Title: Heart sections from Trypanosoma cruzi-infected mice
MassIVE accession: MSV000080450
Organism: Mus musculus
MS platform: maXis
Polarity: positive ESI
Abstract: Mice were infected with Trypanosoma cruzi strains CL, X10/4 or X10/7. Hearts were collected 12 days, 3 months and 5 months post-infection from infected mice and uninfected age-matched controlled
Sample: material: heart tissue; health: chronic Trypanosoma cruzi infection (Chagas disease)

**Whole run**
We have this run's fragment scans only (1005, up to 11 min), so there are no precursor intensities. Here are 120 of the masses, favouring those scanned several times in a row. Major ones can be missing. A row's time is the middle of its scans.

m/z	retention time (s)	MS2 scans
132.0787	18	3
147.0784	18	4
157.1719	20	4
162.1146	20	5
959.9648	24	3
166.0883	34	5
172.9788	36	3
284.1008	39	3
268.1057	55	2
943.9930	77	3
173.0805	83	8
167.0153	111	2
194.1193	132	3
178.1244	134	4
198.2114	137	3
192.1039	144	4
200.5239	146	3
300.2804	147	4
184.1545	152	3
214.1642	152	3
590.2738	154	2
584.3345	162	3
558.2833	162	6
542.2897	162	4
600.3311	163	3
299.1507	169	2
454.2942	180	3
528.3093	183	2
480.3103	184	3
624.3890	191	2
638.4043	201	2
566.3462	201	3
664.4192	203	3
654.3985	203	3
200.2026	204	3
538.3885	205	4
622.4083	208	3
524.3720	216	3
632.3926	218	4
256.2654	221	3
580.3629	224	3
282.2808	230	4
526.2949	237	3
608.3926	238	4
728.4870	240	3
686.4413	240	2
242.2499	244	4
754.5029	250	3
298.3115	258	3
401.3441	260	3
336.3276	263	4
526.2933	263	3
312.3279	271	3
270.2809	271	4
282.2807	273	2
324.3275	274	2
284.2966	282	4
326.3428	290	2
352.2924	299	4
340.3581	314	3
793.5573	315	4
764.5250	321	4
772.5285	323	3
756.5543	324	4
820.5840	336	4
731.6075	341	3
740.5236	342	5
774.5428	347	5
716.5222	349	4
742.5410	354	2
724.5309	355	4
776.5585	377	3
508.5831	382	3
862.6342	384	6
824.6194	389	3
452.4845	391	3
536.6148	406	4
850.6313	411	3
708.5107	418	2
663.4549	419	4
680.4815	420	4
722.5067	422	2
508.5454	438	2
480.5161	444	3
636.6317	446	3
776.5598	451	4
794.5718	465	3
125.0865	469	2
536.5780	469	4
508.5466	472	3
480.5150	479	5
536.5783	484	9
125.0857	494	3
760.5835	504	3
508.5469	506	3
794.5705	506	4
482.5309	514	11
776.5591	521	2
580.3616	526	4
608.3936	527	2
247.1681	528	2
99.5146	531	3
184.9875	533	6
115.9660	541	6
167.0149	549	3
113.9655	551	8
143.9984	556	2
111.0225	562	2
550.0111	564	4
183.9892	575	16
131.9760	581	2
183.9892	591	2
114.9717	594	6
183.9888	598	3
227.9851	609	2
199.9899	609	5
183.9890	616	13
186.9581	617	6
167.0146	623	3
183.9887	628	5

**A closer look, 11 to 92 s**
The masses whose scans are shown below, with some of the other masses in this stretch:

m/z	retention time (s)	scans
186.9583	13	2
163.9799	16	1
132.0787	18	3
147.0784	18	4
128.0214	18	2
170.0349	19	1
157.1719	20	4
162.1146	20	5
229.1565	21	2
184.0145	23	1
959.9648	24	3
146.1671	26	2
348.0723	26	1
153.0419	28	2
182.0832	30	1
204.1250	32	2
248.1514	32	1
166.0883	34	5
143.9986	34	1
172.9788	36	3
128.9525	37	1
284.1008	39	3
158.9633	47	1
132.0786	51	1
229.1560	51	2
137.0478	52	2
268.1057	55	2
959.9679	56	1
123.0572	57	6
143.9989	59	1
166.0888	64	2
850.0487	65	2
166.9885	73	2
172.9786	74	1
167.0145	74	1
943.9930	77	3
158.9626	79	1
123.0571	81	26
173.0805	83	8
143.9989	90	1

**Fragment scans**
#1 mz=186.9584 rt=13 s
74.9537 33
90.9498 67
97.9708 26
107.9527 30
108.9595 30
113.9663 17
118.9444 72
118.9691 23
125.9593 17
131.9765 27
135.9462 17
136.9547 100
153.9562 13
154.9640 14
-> Likely inorganic or metal-containing ion.

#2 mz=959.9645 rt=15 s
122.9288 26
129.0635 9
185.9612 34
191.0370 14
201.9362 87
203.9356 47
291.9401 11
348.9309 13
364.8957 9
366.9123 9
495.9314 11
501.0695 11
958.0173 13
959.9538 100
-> Unknown.

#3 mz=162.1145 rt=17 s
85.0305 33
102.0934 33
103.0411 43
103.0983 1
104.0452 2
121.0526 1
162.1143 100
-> Mass differences fit C3H9N to 103.0411, C2H4O2 to 102.0934.

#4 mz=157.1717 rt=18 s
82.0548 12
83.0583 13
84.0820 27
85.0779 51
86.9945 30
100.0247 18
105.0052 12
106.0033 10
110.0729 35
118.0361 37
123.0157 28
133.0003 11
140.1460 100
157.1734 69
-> Mass differences fit NH3 to 140.1460. Small ions: 84.0820 C5H10N+.

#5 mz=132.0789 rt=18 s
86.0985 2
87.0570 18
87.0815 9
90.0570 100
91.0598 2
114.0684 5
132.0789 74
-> Mass differences fit CH3NO to 87.0570. Small ions: 87.0815 C5H11O+.

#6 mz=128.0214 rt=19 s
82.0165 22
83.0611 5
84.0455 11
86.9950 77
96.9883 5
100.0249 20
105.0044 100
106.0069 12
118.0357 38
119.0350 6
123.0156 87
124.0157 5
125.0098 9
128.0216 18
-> Mass differences fit CH2O2 to 82.0165.

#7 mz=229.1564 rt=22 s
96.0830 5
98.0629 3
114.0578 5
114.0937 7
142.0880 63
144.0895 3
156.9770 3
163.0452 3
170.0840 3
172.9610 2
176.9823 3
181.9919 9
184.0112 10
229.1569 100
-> Composition C11H21N2O3+; not identified further. A better scan would help confirm this.

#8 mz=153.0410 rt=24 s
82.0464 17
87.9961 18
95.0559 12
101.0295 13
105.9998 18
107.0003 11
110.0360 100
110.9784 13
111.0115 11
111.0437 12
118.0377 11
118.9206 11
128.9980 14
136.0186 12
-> Ion C5H5N4O2+, likely [M+H]+ of C5H4N4O2; structure open. Much of the strong signal is not assigned to this ion.

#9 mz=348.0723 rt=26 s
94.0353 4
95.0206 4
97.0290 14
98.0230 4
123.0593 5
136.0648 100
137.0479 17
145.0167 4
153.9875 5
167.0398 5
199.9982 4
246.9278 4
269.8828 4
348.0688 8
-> Composition C10H15N5O7P+; not identified further.

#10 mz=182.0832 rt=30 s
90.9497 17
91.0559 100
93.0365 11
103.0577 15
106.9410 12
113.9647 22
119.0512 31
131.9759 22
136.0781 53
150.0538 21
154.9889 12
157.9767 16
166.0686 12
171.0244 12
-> Tentative composition C6H16NO3S+. A better scan would help confirm this. Much of the strong signal is not assigned to this ion.

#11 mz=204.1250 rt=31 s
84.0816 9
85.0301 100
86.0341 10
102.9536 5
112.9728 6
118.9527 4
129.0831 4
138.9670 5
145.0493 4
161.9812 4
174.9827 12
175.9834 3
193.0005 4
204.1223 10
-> Tentative composition C9H18NO4+. A better scan would help confirm this. Much of the strong signal is not assigned to this ion.

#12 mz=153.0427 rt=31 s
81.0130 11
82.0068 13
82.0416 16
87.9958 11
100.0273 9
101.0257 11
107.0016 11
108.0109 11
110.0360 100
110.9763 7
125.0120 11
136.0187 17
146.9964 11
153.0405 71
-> Mass differences fit HNCO to 110.0360, C2H6O to 107.0016.

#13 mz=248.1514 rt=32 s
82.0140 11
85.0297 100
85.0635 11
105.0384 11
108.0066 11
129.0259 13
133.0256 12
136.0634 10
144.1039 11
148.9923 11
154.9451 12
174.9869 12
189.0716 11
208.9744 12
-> A weak lead: CAR 4:0;O, C11H21NO5, [M+H]+. A better scan would help confirm this.
Assigned peaks: 85.0297: C4H5O2+; 85.0635: C5H9O+

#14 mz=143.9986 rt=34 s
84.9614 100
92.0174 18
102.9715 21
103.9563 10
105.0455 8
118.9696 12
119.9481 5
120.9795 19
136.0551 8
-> Likely inorganic or metal-containing ion.

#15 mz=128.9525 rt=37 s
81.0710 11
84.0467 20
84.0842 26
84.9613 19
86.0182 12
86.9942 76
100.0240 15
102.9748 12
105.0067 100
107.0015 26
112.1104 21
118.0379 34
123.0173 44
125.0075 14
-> Not annotated.

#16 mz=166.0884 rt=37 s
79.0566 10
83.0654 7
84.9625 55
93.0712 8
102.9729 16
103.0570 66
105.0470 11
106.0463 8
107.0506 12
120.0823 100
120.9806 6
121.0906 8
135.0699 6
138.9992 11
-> Mass differences fit CH2O2 to 120.0823. Small ions: 93.0712 C7H9+.

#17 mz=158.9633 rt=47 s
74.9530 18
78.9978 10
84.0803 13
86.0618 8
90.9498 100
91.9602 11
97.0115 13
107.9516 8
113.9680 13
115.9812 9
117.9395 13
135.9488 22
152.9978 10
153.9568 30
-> Likely salt cluster ion.

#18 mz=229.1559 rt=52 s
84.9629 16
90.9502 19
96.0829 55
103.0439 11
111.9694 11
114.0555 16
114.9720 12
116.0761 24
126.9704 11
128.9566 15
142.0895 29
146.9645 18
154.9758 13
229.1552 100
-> Tentative composition C11H21N2O3+. A better scan would help confirm this. Much of the strong signal is not assigned to this ion.

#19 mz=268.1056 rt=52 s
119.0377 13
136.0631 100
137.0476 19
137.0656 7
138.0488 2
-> Likely Adenosine, Nc1ncnc2c1ncn2C1OC(CO)C(O)C1O or a close isomer (C10H13N5O4, [M+H]+).
Possible structures for C10H13N5O4 [M+H]+ (probability): 46% Adenosine, Nc1ncnc2c1ncn2C1OC(CO)C(O)C1O; 54% other

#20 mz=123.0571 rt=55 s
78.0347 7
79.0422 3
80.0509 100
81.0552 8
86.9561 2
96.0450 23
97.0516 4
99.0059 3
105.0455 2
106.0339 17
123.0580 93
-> Mass differences fit HCN to 96.0450, HNCO to 80.0509. Small ions: 80.0509 C5H6N+, 78.0347 C5H4N+.

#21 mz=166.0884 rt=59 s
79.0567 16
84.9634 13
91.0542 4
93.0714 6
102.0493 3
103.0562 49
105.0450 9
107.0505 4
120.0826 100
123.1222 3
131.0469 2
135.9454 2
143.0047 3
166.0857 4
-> Mass differences fit CH2O2 to 120.0826. Small ions: 93.0714 C7H9+.

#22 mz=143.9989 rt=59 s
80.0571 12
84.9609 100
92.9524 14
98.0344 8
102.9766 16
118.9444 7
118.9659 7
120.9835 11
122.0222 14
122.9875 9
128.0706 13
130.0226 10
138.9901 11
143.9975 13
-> Likely inorganic or metal-containing ion. A better scan would help confirm this.

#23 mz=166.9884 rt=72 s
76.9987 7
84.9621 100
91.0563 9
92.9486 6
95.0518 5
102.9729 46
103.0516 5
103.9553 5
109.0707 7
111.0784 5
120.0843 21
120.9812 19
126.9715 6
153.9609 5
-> Likely inorganic or metal-containing ion.

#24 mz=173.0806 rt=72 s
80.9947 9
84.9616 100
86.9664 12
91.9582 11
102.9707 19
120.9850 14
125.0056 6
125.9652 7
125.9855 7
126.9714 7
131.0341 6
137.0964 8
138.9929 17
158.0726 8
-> Likely inorganic or metal-containing ion.

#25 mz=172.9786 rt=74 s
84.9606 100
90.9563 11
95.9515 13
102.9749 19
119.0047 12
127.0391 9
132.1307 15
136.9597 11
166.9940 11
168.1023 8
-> Likely inorganic or metal-containing ion. A better scan would help confirm this.

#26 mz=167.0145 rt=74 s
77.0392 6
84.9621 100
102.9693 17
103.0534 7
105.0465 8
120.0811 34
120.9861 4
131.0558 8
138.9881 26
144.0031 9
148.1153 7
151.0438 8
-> Likely calcium adduct ion: CaC5H7N2O2+. A better scan would help confirm this.

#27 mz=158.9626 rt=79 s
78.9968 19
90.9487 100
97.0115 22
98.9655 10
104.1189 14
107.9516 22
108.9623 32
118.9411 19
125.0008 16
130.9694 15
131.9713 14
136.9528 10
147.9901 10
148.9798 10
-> Likely salt cluster ion. A better scan would help confirm this.

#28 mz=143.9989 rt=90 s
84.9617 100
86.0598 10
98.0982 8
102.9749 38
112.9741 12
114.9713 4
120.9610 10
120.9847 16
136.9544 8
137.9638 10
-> Likely inorganic or metal-containing ion.

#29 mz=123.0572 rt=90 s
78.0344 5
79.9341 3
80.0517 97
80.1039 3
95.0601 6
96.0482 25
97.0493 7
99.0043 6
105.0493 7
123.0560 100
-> Mass differences fit HNCO to 80.0517. Small ions: 78.0344 C5H4N+.

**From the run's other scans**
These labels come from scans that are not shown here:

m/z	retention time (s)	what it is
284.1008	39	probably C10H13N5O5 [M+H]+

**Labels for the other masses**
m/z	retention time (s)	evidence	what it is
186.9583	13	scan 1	probably an inorganic or metal-containing ion
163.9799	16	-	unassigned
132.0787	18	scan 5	unassigned
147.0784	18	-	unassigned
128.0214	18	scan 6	unassigned
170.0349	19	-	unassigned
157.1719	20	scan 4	unassigned
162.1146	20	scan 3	unassigned
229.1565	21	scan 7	probably C11H21N2O3+
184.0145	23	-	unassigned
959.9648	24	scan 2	unassigned
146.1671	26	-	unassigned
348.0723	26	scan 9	probably C10H15N5O7P+
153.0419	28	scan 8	probably C5H4N4O2 [M+H]+ (the spectrum may be mixed)
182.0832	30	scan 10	tentatively C6H16NO3S+ (the spectrum may be mixed)
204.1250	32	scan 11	tentatively C9H18NO4+ (the spectrum may be mixed)
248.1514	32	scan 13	tentatively CAR 4:0;O, C11H21NO5 [M+H]+
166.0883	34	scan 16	unassigned
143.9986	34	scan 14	probably an inorganic or metal-containing ion
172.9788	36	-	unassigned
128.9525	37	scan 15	unassigned
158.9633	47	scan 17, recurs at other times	probably a salt cluster ion (perhaps background, or a peak's tail)
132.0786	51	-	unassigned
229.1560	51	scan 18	tentatively C11H21N2O3+ (the spectrum may be mixed)
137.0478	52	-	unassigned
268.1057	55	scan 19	likely Adenosine or an isomer, C10H13N5O4 [M+H]+
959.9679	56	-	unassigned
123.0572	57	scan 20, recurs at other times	unassigned (perhaps background, or a peak's tail)
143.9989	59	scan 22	probably an inorganic or metal-containing ion
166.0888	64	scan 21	unassigned
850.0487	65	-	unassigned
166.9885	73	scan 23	probably an inorganic or metal-containing ion
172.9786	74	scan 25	probably an inorganic or metal-containing ion
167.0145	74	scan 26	probably a calcium adduct ion
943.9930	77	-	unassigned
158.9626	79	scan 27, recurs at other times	probably a salt cluster ion (perhaps background, or a peak's tail)
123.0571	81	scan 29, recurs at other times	unassigned (perhaps background, or a peak's tail)
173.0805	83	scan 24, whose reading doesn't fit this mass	unassigned
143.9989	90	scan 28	probably an inorganic or metal-containing ion